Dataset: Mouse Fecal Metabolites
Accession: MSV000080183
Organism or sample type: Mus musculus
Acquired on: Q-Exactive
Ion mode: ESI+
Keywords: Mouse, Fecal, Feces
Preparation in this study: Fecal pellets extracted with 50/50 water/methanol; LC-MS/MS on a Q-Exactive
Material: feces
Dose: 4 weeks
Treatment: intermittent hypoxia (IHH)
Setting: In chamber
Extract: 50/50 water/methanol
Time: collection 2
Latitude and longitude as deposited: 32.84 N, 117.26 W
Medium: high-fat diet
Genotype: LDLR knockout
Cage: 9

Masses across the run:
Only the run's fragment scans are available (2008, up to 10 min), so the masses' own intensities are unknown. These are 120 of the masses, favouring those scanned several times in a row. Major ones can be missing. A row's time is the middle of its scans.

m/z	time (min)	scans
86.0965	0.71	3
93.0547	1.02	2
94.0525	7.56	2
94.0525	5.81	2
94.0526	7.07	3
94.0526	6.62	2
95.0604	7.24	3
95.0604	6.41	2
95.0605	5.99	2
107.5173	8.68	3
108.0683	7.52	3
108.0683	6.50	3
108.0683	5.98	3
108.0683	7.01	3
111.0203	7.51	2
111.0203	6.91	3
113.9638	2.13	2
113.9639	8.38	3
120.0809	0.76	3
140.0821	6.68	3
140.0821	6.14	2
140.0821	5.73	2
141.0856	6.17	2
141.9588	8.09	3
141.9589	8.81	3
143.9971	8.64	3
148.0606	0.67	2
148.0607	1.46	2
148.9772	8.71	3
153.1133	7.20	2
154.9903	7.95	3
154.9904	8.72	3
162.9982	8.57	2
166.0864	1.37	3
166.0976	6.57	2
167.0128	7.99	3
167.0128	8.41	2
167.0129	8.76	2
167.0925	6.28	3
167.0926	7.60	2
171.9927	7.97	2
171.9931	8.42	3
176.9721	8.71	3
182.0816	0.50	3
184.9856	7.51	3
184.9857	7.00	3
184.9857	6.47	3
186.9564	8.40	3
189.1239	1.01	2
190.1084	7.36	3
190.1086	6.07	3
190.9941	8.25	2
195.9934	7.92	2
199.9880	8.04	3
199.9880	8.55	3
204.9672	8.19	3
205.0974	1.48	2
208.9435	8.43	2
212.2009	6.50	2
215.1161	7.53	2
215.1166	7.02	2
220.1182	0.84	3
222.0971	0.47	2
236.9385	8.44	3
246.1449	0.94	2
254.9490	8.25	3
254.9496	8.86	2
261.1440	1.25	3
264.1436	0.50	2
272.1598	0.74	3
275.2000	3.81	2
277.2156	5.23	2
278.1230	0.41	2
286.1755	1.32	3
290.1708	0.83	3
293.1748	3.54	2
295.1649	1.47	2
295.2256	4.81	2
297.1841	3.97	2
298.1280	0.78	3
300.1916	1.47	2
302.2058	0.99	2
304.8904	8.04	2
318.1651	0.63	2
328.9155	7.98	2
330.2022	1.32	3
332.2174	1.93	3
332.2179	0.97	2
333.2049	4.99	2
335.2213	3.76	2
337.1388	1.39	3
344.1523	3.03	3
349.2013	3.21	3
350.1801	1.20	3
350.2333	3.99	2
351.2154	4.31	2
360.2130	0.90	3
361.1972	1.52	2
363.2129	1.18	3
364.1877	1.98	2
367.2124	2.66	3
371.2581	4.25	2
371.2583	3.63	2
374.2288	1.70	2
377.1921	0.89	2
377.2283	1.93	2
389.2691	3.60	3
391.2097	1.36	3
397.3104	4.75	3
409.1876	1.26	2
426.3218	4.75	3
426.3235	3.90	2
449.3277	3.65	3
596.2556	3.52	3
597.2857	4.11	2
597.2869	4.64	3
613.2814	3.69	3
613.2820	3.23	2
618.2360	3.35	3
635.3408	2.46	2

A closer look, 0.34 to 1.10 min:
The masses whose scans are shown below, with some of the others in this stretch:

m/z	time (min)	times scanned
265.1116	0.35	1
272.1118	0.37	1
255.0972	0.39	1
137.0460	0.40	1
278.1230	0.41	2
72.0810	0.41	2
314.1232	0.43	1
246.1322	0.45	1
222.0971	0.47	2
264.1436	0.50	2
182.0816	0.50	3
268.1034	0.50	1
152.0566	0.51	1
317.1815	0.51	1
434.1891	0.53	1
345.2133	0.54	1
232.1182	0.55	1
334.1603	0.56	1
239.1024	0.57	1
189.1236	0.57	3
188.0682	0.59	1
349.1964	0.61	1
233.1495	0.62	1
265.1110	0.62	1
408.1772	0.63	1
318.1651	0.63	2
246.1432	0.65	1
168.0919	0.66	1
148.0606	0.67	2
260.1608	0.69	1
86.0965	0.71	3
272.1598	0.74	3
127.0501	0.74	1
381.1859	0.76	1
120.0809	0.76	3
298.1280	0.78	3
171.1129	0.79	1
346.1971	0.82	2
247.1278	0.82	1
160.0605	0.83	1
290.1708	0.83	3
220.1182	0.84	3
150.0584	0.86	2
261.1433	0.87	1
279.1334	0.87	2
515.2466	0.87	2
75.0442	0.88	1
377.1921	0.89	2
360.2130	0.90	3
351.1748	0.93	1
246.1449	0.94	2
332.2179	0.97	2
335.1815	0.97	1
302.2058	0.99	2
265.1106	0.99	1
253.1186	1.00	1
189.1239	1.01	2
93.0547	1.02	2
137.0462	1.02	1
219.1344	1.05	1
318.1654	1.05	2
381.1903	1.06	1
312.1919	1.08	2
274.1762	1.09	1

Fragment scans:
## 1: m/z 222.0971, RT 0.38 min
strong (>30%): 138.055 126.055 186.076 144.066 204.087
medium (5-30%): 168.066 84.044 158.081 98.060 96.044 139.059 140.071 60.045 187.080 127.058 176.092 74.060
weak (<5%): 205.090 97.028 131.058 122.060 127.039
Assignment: N-acetylglucosamine, C8H15NO6, [M+H]+, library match (level 2). SMILES N(C(C)=O)C1C(O)OC(CO)C(O)C1O Ambiguous: N-Acetyl-D-Mannosamine (CC(=O)NC(C=O)C(O)C(O)C(O)CO) fits too. Class: Organooxygen compounds.
Peaks: 204.087 C8H14NO5+ (loss of H2O) | 186.076 C8H12NO4+ (loss of 2 H2O) | 168.066 C8H10NO3+ (loss of 3 H2O) | 144.066 C6H10NO3+ (loss of C2H6O3) | 140.071 C7H10NO2+ | 138.055 C7H8NO2+ | 127.039 C6H7O3+ | 126.055 C6H8NO2+ | 122.060 C7H8NO+ | 98.060 C5H8NO+ | 97.028 C5H5O2+ | 96.044 C5H6NO+ | 84.044 C4H6NO+ | 60.045 C2H6NO+

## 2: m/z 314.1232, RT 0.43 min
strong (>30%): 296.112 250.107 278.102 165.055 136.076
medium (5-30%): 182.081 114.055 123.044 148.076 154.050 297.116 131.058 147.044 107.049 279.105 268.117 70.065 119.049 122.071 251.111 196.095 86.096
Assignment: Likely formula C14H19NO7 ([M+H]+, ion C14H20NO7+). Likely class: Carboxylic acids and derivatives.
Chance of each structure for C14H19NO7 [M+H]+: O=C(O)C(Cc1ccc(O)cc1)NCC1(O)OCC(O)C1O (in silico) (0.13) | O=C(O)C(Cc1ccc(O)cc1)NCC(=O)C(O)C(O)CO (in silico) (0.06) | not listed (0.81)
Peaks: 296.112 C14H18NO6+ (loss of H2O) | 278.102 C14H16NO5+ (loss of 2 H2O) | 268.117 C13H18NO5+ (loss of CH2O2) | 250.107 C13H16NO4+ (loss of CH2O2 + H2O) | 182.081 C9H12NO3+ | 165.055 C9H9O3+ | 154.050 C7H8NO3+ | 148.076 C9H10NO+ | 147.044 C9H7O2+ | 136.076 C8H10NO+ | 123.044 C7H7O2+ | 119.049 C8H7O+ | 114.055 C5H8NO2+ | 107.049 C7H7O+ | 86.096 C5H12N+ | 70.065 C4H8N+

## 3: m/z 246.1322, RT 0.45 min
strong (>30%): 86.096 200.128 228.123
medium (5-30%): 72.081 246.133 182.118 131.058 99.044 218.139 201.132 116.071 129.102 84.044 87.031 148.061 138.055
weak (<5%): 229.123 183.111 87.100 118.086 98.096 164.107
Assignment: The ion is C11H20NO5+. Likely class: Carboxylic acids and derivatives.
Peaks: 246.133 precursor | 228.123 C11H18NO4+ (loss of H2O) | 218.139 C10H20NO4+ (loss of CO) | 200.128 C10H18NO3+ (loss of CH2O2) | 182.118 C10H16NO2+ (loss of CH2O2 + H2O) | 164.107 C10H14NO+ | 148.061 C5H10NO4+ (loss of C6H10O) | 118.086 C5H12NO2+ | 116.071 C5H10NO2+ | 99.044 C5H7O2+ | 98.096 C6H12N+ | 86.096 C5H12N+ | 84.044 C4H6NO+ | 72.081 C4H10N+

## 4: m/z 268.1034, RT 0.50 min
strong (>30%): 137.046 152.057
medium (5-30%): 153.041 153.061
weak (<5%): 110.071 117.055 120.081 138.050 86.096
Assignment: Likely formula C10H13N5O4 ([M+H]+, ion C10H14N5O4+). Likely class: Purine nucleosides.
Chance of each structure for C10H13N5O4 [M+H]+: 2'-Deoxyguanosine, N=c1nc(O)c2ncn(C3CC(O)C(CO)O3)c2[nH]1 (0.14) | not listed (0.86)
Peaks: 153.041 C5H5N4O2+ | 152.057 C5H6N5O+ | 137.046 C5H5N4O+ | 120.081 C8H10N+ | 117.055 C5H9O3+ | 110.071 C5H8N3+

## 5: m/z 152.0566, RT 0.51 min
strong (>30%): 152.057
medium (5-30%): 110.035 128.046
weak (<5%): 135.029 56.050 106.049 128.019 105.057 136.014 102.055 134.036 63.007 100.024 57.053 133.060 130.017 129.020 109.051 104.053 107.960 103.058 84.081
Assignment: The ion is C5H6N5O+. Likely class: Imidazopyrimidines.
Peaks: 152.057 precursor | 135.029 C5H3N4O+ (loss of NH3) | 110.035 C4H4N3O+ (loss of CH2N2) | 109.051 C4H5N4+ (loss of HNCO) | 56.050 C3H6N+ (loss of C2N4O)

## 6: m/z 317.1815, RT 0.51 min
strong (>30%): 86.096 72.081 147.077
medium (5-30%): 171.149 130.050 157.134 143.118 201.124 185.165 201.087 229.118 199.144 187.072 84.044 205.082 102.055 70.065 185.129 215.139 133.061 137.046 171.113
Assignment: Likely formula C13H24N4O5 ([M+H]+, ion C13H25N4O5+).
Peaks: 229.118 C10H17N2O4+ (loss of C3H8N2O) | 215.139 C10H19N2O3+ | 205.082 C7H13N2O5+ | 201.124 C9H17N2O3+ | 201.087 C8H13N2O4+ | 199.144 C10H19N2O2+ | 187.072 C7H11N2O4+ | 185.165 C10H21N2O+ | 185.129 C9H17N2O2+ | 171.149 C9H19N2O+ | 171.113 C8H15N2O2+ | 157.134 C8H17N2O+ | 147.077 C5H11N2O3+ | 143.118 C7H15N2O+ | 137.046 C5H5N4O+ | 133.061 C4H9N2O3+ | 130.050 C5H8NO3+ | 102.055 C4H8NO2+ | 86.096 C5H12N+ | 84.044 C4H6NO+ | 72.081 C4H10N+ | 70.065 C4H8N+

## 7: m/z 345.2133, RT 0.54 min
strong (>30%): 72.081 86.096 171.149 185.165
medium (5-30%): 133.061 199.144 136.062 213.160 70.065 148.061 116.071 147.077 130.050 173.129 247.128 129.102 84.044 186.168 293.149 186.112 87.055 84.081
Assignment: Likely formula C15H28N4O5 ([M+H]+, ion C15H29N4O5+).
Peaks: 247.128 C10H19N2O5+ (loss of C5H10N2) | 213.160 C11H21N2O2+ | 199.144 C10H19N2O2+ | 186.112 C9H16NO3+ | 185.165 C10H21N2O+ | 173.129 C8H17N2O2+ | 171.149 C9H19N2O+ | 148.061 C5H10NO4+ | 147.077 C5H11N2O3+ | 133.061 C4H9N2O3+ | 130.050 C5H8NO3+ | 129.102 C6H13N2O+ | 116.071 C5H10NO2+ | 87.055 C3H7N2O+ | 86.096 C5H12N+ | 84.081 C5H10N+ | 84.044 C4H6NO+ | 72.081 C4H10N+ | 70.065 C4H8N+

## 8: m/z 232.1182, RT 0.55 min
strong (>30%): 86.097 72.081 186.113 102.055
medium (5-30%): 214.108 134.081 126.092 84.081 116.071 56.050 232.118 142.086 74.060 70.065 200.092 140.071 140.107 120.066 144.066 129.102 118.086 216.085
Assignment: Likely formula C10H17NO5 ([M+H]+, ion C10H18NO5+). Likely class: Carboxylic acids and derivatives.
Chance of each structure for C10H17NO5 [M+H]+: CCC(C)C(=O)C(=O)NC(C(=O)O)C(C)O (in silico) (0.09) | CC(C)CC(=O)C(=O)NC(C(=O)O)C(C)O (in silico) (0.03) | not listed (0.88)
Peaks: 232.118 precursor | 214.108 C10H16NO4+ (loss of H2O) | 200.092 C9H14NO4+ (loss of CH4O) | 186.113 C9H16NO3+ (loss of CH2O2) | 144.066 C6H10NO3+ (loss of C4H8O2) | 142.086 C7H12NO2+ (loss of C3H6O3) | 140.107 C8H14NO+ (loss of C2H4O4) | 140.071 C7H10NO2+ (loss of C3H8O3) | 134.081 C5H12NO3+ (loss of C5H6O2) | 126.092 C7H12NO+ | 120.066 C4H10NO3+ | 118.086 C5H12NO2+ | 116.071 C5H10NO2+ | 102.055 C4H8NO2+ | 86.097 C5H12N+ | 84.081 C5H10N+ | 74.060 C3H8NO+ | 72.081 C4H10N+ | 70.065 C4H8N+ | 56.050 C3H6N+

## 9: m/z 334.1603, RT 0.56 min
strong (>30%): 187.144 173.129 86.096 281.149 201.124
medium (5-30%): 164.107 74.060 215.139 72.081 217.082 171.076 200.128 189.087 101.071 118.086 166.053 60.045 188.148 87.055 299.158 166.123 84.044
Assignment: Likely formula C13H23N3O7 ([M+H]+, ion C13H24N3O7+).
Peaks: 217.082 C8H13N2O5+ | 215.139 C10H19N2O3+ | 201.124 C9H17N2O3+ | 200.128 C10H18NO3+ | 189.087 C7H13N2O4+ | 187.144 C9H19N2O2+ | 173.129 C8H17N2O2+ | 171.076 C7H11N2O3+ | 166.123 C10H16NO+ | 166.053 C11H6N2+• | 164.107 C10H14NO+ | 118.086 C5H12NO2+ | 101.071 C4H9N2O+ | 87.055 C3H7N2O+ | 86.096 C5H12N+ | 84.044 C4H6NO+ | 74.060 C3H8NO+ | 72.081 C4H10N+ | 60.045 C2H6NO+

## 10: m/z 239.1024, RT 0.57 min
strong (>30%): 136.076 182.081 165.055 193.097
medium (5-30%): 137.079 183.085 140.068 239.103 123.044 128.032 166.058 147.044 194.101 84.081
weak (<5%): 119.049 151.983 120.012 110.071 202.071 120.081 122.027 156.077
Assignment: Neutral formula C11H14N2O4 ([M+H]+); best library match Gly-Tyr, SMILES NCC(=O)NC(Cc1ccc(O)cc1)C(=O)O.
Peaks: 239.103 precursor | 193.097 C10H13N2O2+ (loss of CH2O2) | 182.081 C9H12NO3+ (loss of C2H3NO) | 165.055 C9H9O3+ (loss of C2H6N2O) | 147.044 C9H7O2+ (loss of C2H8N2O2) | 136.076 C8H10NO+ tyrosine immonium | 123.044 C7H7O2+ | 120.081 C8H10N+ phenylalanine immonium | 119.049 C8H7O+ | 84.081 C5H10N+

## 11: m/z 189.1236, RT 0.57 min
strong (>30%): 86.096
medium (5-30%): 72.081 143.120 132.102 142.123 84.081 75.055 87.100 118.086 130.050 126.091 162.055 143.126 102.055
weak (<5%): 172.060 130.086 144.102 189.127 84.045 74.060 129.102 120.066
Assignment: Likely formula C8H16N2O3 ([M+H]+, ion C8H17N2O3+).
Chance of each structure for C8H16N2O3 [M+H]+: Gly-Ile, CCC(C)C(NC(=O)CN)C(=O)O (0.14) | Gly-Leu, CC(C)CC(NC(=O)CN)C(=O)O (0.07) | not listed (0.79)
Peaks: 144.102 C7H14NO2+ (loss of CH3NO) | 132.102 C6H14NO2+ (loss of C2H3NO) | 130.086 C6H12NO2+ (loss of C2H5NO) | 130.050 C5H8NO3+ (loss of C3H9N) | 126.091 C7H12NO+ (loss of CH5NO2) | 118.086 C5H12NO2+ (loss of C3H5NO) | 102.055 C4H8NO2+ (loss of C4H9NO) | 86.096 C5H12N+ | 84.081 C5H10N+ | 75.055 C2H7N2O+ | 72.081 C4H10N+

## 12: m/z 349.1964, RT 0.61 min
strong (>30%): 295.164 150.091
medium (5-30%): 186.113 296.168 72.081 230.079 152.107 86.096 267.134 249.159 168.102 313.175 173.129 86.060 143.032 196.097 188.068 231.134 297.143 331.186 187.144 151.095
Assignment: Likely formula C15H28N2O7 ([M+H]+, ion C15H29N2O7+).
Peaks: 331.186 C15H27N2O6+ (loss of H2O) | 313.175 C15H25N2O5+ (loss of 2 H2O) | 297.143 C14H21N2O5+ | 295.164 C15H23N2O4+ (loss of 3 H2O) | 267.134 C13H19N2O4+ | 249.159 C14H21N2O2+ | 231.134 C10H19N2O4+ | 230.079 C10H14O6+• | 187.144 C9H19N2O2+ | 186.113 C9H16NO3+ | 173.129 C8H17N2O2+ | 168.102 C9H14NO2+ | 152.107 C9H14NO+ | 150.091 C9H12NO+ | 86.096 C5H12N+ | 86.060 C4H8NO+ | 72.081 C4H10N+

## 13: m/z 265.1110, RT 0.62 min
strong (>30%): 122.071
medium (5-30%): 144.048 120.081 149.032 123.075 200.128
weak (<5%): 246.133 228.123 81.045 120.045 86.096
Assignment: The ion is C12H17N4OS+.
Peaks: 144.048 C6H10NOS+ | 122.071 C6H8N3+ | 120.081 C8H10N+

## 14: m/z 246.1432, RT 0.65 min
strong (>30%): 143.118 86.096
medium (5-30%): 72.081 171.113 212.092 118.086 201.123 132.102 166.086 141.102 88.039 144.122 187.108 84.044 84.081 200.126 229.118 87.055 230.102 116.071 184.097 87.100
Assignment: Likely formula C10H19N3O4 ([M+H]+, ion C10H20N3O4+). Likely class: Carboxylic acids and derivatives.
Peaks: 229.118 C10H17N2O4+ (loss of NH3) | 201.123 C9H17N2O3+ (loss of CH3NO) | 187.108 C8H15N2O3+ (loss of C2H5NO) | 184.097 C9H14NO3+ (loss of CH6N2O) | 171.113 C8H15N2O2+ (loss of C2H5NO2) | 166.086 C9H12NO2+ | 143.118 C7H15N2O+ | 141.102 C7H13N2O+ | 132.102 C6H14NO2+ | 118.086 C5H12NO2+ | 116.071 C5H10NO2+ | 88.039 C3H6NO2+ | 87.055 C3H7N2O+ | 86.096 C5H12N+ | 84.081 C5H10N+ | 84.044 C4H6NO+ | 72.081 C4H10N+

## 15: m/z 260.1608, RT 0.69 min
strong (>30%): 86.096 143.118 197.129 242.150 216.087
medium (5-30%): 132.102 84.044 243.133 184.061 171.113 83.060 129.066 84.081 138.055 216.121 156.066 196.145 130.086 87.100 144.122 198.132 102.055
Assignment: Likely formula C11H21N3O4 ([M+H]+, ion C11H22N3O4+). Likely class: Carboxylic acids and derivatives.
Chance of each structure for C11H21N3O4 [M+H]+: Gln-Ile, CCC(C)C(NC(=O)C(N)CCC(N)=O)C(=O)O (0.13) | Gln-Leu, CC(C)CC(NC(=O)C(N)CCC(N)=O)C(=O)O (0.04) | not listed (0.83)
Peaks: 243.133 C11H19N2O4+ (loss of NH3) | 242.150 C11H20N3O3+ (loss of H2O) | 197.129 C10H17N2O2+ (loss of CH5NO2) | 196.145 C10H18N3O+ (loss of CH2O2 + H2O) | 171.113 C8H15N2O2+ (loss of C3H7NO2) | 156.066 C7H10NO3+ | 143.118 C7H15N2O+ | 138.055 C7H8NO2+ | 132.102 C6H14NO2+ | 130.086 C6H12NO2+ | 129.066 C5H9N2O2+ | 102.055 C4H8NO2+ | 86.096 C5H12N+ | 84.081 C5H10N+ | 84.044 C4H6NO+ | 83.060 C4H7N2+

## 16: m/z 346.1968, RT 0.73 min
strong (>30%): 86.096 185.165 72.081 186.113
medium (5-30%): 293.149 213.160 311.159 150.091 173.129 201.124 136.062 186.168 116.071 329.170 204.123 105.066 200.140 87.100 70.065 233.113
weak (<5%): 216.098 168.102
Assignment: Likely formula C15H27N3O6 ([M+H]+, ion C15H28N3O6+). Likely class: Polypeptides.
Chance of each structure for C15H27N3O6 [M+H]+: Val-Leu-Asp, CC(C)CC(NC(=O)C(N)C(C)C)C(=O)NC(CC(=O)O)C(=O)O (0.07) | Val-Ile-Asp, CCC(C)C(NC(=O)C(N)C(C)C)C(=O)NC(CC(=O)O)C(=O)O (0.04) | not listed (0.89)
Peaks: 329.170 C15H25N2O6+ (loss of NH3) | 311.159 C15H23N2O5+ (loss of H2O + NH3) | 293.149 C15H21N2O4+ (loss of 2 H2O + NH3) | 233.113 C9H17N2O5+ | 216.098 C8H14N3O4+ | 213.160 C11H21N2O2+ | 204.123 C9H18NO4+ | 201.124 C9H17N2O3+ | 200.140 C9H18N3O2+ | 186.113 C9H16NO3+ | 185.165 C10H21N2O+ | 173.129 C8H17N2O2+ | 168.102 C9H14NO2+ | 150.091 C9H12NO+ | 116.071 C5H10NO2+ | 105.066 C3H9N2O2+ | 86.096 C5H12N+ | 72.081 C4H10N+ | 70.065 C4H8N+

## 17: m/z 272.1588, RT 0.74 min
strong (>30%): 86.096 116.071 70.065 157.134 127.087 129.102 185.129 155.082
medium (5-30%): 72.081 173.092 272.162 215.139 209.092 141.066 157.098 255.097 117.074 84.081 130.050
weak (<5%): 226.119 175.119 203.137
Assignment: Likely formula C12H21N3O4 ([M+H]+, ion C12H22N3O4+).
Chance of each structure for C12H21N3O4 [M+H]+: Gly-Pro-Val, CC(C)C(NC(=O)C1CCCN1C(=O)CN)C(=O)O (0.14) | not listed (0.86)
Peaks: 272.162 precursor | 226.119 C10H16N3O3+ (loss of C2H6O) | 215.139 C10H19N2O3+ (loss of C2H3NO) | 209.092 C10H13N2O3+ | 185.129 C9H17N2O2+ (loss of C3H5NO2) | 173.092 C7H13N2O3+ (loss of C5H9NO) | 157.134 C8H17N2O+ | 157.098 C7H13N2O2+ | 155.082 C7H11N2O2+ | 141.066 C6H9N2O2+ | 130.050 C5H8NO3+ | 129.102 C6H13N2O+ | 127.087 C6H11N2O+ | 116.071 C5H10NO2+ | 86.096 C5H12N+ | 84.081 C5H10N+ | 72.081 C4H10N+ | 70.065 C4H8N+

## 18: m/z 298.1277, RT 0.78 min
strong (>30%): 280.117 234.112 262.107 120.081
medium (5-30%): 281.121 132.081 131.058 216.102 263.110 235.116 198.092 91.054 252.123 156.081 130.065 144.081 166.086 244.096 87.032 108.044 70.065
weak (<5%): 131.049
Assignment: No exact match. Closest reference: a known compound, O=CC(NC(Cc1ccccc1)C(=O)O)C(O)C(O)C(O)CO ([M+H]+ 328.1391), shifted by -30.0106 (-CH2O). Ion C14H20NO6+, neutral C14H19NO6. The link is tentative.
Peaks: 280.117 C14H18NO5+ (loss of H2O) | 262.107 C14H16NO4+ (loss of 2 H2O) | 252.123 C13H18NO4+ (loss of CH2O2) | 244.096 C14H14NO3+ (loss of 3 H2O) | 234.112 C13H16NO3+ (loss of CH2O2 + H2O) | 216.102 C13H14NO2+ | 198.092 C13H12NO+ | 166.086 C9H12NO2+ | 156.081 C11H10N+ | 144.081 C10H10N+ | 132.081 C9H10N+ | 131.049 C9H7O+ | 130.065 C9H8N+ | 120.081 C8H10N+ | 91.054 C7H7+

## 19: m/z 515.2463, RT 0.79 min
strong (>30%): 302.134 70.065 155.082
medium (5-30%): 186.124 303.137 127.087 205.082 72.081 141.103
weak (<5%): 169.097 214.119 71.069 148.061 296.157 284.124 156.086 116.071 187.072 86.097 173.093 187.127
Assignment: Likely formula C21H34N6O9 ([M+H]+, ion C21H35N6O9+). Likely class: Carboxylic acids and derivatives.
Chance of each structure for C21H34N6O9 [M+H]+: CC(C)C(NC(=O)C(N)CC(N)=O)C(=O)N1CCCC1C(=O)NCC(=O)NC(CCC(=O)O)C(=O)O (in silico) (0.21) | not listed (0.79)
Peaks: 302.134 C12H20N3O6+ | 214.119 C9H16N3O3+ | 186.124 C8H16N3O2+ | 169.097 C8H13N2O2+ | 155.082 C7H11N2O2+ | 148.061 C5H10NO4+ | 141.103 C7H13N2O+ | 127.087 C6H11N2O+ | 72.081 C4H10N+ | 70.065 C4H8N+

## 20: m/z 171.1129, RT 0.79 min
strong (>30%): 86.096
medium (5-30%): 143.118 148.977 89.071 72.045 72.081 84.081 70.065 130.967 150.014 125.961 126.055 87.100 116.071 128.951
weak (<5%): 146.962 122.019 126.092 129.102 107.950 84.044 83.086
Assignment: The ion is C8H15N2O2+.
Chance of each structure: Gly-Ile, CCC(C)C(NC(=O)CN)C(=O)O as [M+H-H2O]+ (0.12) | 3-(2-methylpropyl)piperazine-2,5-dione, CC(C)CC1NC(=O)CNC1=O as [M+H]+ (0.08) | 2-methyl-5-propan-2-yl-2,5-dihydropyrazine-3,6-diol, CC1N=C(O)C(C(C)C)N=C1O as [M+H]+ (0.04) | CCC(C)C1NC(=O)CNC1=O as [M+H]+ (0.04) | not listed (0.72)
Peaks: 143.118 C7H15N2O+ (loss of CO) | 126.092 C7H12NO+ (loss of CH3NO) | 126.055 C6H8NO2+ (loss of C2H7N) | 116.071 C5H10NO2+ (loss of C3H5N) | 89.071 C3H9N2O+ (loss of C5H6O) | 86.096 C5H12N+ (loss of C3H3NO2) | 84.081 C5H10N+ (loss of C3H5NO2) | 72.081 C4H10N+ (loss of C4H5NO2) | 72.045 C3H6NO+ (loss of C5H9NO) | 70.065 C4H8N+

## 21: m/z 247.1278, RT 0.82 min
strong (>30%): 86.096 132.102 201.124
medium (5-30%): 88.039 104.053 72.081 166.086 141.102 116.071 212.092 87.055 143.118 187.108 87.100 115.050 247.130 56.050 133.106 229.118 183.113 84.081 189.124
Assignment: [M+H]+ of aspartylleucine (C10H18N2O5); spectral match. CC(C)CC(NC(=O)C(N)CC(=O)O)C(=O)O Regioisomers cannot be ruled out by MS2.
Peaks: 247.130 precursor | 229.118 C10H17N2O4+ (loss of H2O) | 212.092 C10H14NO4+ (loss of H2O + NH3) | 201.124 C9H17N2O3+ (loss of CH2O2) | 189.124 C8H17N2O3+ (loss of C2H2O2) | 187.108 C8H15N2O3+ (loss of C2H4O2) | 183.113 C9H15N2O2+ (loss of CH2O2 + H2O) | 166.086 C9H12NO2+ | 143.118 C7H15N2O+ | 141.102 C7H13N2O+ | 132.102 C6H14NO2+ | 116.071 C5H10NO2+ | 115.050 C4H7N2O2+ | 88.039 C3H6NO2+ | 87.055 C3H7N2O+ | 86.096 C5H12N+ | 84.081 C5H10N+ | 72.081 C4H10N+ | 56.050 C3H6N+

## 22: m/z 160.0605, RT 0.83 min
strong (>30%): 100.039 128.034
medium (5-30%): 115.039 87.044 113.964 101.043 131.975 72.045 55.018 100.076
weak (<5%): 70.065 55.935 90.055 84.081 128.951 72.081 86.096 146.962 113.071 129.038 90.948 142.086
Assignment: Likely formula C6H9NO4 ([M+H]+, ion C6H10NO4+).
Chance of each structure for C6H9NO4 [M+H]+: COC(=O)CCC(=O)C(N)=O (in silico) (0.17) | not listed (0.83)
Peaks: 128.034 C5H6NO3+ (loss of CH4O) | 115.039 C5H7O3+ (loss of CH3NO) | 100.039 C4H6NO2+ (loss of C2H4O2) | 87.044 C4H7O2+ (loss of C2H3NO2) | 72.045 C3H6NO+ (loss of C3H4O3) | 70.065 C4H8N+ (loss of C2H2O4) | 55.018 C3H3O+

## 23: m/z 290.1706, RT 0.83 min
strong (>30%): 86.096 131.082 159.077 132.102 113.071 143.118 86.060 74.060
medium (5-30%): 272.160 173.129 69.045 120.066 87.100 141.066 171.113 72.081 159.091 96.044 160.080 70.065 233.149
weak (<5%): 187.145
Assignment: Likely formula C12H23N3O5 ([M+H]+, ion C12H24N3O5+).
Chance of each structure for C12H23N3O5 [M+H]+: Gly-Thr-Leu, CC(C)CC(NC(=O)C(NC(=O)CN)C(C)O)C(=O)O (0.12) | Ser-Ala-Leu, CC(C)CC(NC(=O)C(C)NC(=O)C(N)CO)C(=O)O (0.03) | not listed (0.85)
Peaks: 272.160 C12H22N3O4+ (loss of H2O) | 233.149 C10H21N2O4+ (loss of C2H3NO) | 187.145 C9H19N2O2+ | 173.129 C8H17N2O2+ | 171.113 C8H15N2O2+ | 159.091 C10H11N2+ | 159.077 C6H11N2O3+ | 143.118 C7H15N2O+ | 141.066 C6H9N2O2+ | 132.102 C6H14NO2+ | 131.082 C5H11N2O2+ | 120.066 C4H10NO3+ | 113.071 C5H9N2O+ | 96.044 C5H6NO+ | 86.096 C5H12N+ | 86.060 C4H8NO+ | 74.060 C3H8NO+ | 72.081 C4H10N+ | 70.065 C4H8N+ | 69.045 C3H5N2+

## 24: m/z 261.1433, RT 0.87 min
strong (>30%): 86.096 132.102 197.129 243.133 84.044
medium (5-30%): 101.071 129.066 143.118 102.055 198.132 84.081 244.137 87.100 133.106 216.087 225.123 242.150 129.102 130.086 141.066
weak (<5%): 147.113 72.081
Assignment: Likely formula C11H20N2O5 ([M+H]+, ion C11H21N2O5+). Likely class: Carboxylic acids and derivatives.
Chance of each structure for C11H20N2O5 [M+H]+: Glu-Leu, CC(C)CC(NC(=O)C(N)CCC(=O)O)C(=O)O (0.19) | glutamylisoleucine, CCC(C)C(NC(=O)C(N)CCC(=O)O)C(=O)O (0.10) | not listed (0.71)
Peaks: 243.133 C11H19N2O4+ (loss of H2O) | 225.123 C11H17N2O3+ (loss of 2 H2O) | 216.087 C9H14NO5+ (loss of C2H7N) | 197.129 C10H17N2O2+ (loss of CH2O2 + H2O) | 147.113 C6H15N2O2+ | 143.118 C7H15N2O+ | 141.066 C6H9N2O2+ | 132.102 C6H14NO2+ | 130.086 C6H12NO2+ | 129.102 C6H13N2O+ | 129.066 C5H9N2O2+ | 102.055 C4H8NO2+ | 101.071 C4H9N2O+ | 86.096 C5H12N+ | 84.081 C5H10N+ | 84.044 C4H6NO+ | 72.081 C4H10N+

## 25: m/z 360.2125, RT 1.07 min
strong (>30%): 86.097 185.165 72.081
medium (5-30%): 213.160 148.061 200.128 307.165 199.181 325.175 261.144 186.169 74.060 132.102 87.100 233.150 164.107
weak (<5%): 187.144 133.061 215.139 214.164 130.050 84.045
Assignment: Tentatively Leu-Val-Glu, CC(C)CC(N)C(=O)NC(C(=O)NC(CCC(=O)O)C(=O)O)C(C)C or a related isomer (C16H29N3O6, [M+H]+).
Chance of each structure for C16H29N3O6 [M+H]+: Leu-Val-Glu, CC(C)CC(N)C(=O)NC(C(=O)NC(CCC(=O)O)C(=O)O)C(C)C (0.08) | Val-Leu-Glu, CC(C)CC(NC(=O)C(N)C(C)C)C(=O)NC(CCC(=O)O)C(=O)O (0.06) | not listed (0.86)
Peaks: 325.175 C16H25N2O5+ (loss of H2O + NH3) | 307.165 C16H23N2O4+ (loss of 2 H2O + NH3) | 261.144 C11H21N2O5+ (loss of C5H9NO) | 233.150 C10H21N2O4+ | 215.139 C10H19N2O3+ | 213.160 C11H21N2O2+ | 200.128 C10H18NO3+ | 199.181 C11H23N2O+ | 187.144 C9H19N2O2+ | 185.165 C10H21N2O+ | 164.107 C10H14NO+ | 148.061 C5H10NO4+ | 133.061 C4H9N2O3+ | 132.102 C6H14NO2+ | 86.097 C5H12N+ | 74.060 C3H8NO+ | 72.081 C4H10N+

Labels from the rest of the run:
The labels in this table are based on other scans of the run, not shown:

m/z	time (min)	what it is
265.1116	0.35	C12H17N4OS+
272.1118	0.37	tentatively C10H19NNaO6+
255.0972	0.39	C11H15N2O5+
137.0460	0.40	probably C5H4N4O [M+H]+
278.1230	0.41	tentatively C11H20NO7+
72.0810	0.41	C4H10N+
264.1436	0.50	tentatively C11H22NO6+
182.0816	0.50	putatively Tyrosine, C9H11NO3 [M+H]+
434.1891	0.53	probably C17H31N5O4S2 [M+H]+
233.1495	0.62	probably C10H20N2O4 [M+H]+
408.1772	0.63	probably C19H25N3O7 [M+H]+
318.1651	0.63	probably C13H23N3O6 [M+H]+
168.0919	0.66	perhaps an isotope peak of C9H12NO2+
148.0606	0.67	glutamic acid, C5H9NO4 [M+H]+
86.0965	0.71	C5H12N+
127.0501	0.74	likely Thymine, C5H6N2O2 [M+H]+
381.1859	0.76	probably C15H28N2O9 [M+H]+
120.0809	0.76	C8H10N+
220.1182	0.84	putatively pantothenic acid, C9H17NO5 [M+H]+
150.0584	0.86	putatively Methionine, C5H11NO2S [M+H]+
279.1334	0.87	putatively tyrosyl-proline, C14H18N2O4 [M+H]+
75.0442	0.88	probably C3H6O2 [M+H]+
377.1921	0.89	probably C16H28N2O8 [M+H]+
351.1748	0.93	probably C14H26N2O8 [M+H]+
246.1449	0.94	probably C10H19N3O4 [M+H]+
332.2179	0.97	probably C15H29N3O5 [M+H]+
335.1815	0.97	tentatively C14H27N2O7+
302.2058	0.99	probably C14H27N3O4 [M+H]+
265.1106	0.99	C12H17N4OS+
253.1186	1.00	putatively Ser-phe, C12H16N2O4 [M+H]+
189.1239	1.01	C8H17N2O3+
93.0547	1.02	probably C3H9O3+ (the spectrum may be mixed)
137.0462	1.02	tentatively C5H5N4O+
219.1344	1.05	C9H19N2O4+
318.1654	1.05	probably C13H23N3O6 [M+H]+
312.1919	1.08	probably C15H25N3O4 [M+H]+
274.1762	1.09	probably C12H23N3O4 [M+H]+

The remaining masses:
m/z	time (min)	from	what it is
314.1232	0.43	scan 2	probably C14H19NO7 [M+H]+
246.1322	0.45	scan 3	C11H20NO5+
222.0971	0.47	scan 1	putatively N-acetylglucosamine or an isomer, C8H15NO6 [M+H]+
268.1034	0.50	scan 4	probably C10H13N5O4 [M+H]+
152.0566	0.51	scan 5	C5H6N5O+
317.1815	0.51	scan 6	probably C13H24N4O5 [M+H]+
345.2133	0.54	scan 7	probably C15H28N4O5 [M+H]+
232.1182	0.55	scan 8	probably C10H17NO5 [M+H]+
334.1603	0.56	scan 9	probably C13H23N3O7 [M+H]+
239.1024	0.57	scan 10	putatively Gly-Tyr, C11H14N2O4 [M+H]+
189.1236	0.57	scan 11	probably C8H16N2O3 [M+H]+
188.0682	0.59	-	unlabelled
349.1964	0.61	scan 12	probably C15H28N2O7 [M+H]+
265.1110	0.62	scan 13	C12H17N4OS+
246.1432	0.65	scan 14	probably C10H19N3O4 [M+H]+
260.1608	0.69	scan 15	probably C11H21N3O4 [M+H]+
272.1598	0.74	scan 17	probably C12H21N3O4 [M+H]+
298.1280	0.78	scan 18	probably C14H19NO6 [M+H]+
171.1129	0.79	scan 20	C8H15N2O2+
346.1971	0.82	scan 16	probably C15H27N3O6 [M+H]+
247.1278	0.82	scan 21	putatively aspartylleucine or an isomer, C10H18N2O5 [M+H]+
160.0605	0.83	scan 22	probably C6H9NO4 [M+H]+
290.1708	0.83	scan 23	probably C12H23N3O5 [M+H]+
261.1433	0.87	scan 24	probably C11H20N2O5 [M+H]+
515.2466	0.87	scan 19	probably C21H34N6O9 [M+H]+
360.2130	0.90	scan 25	tentatively Leu-Val-Glu or an isomer, C16H29N3O6 [M+H]+
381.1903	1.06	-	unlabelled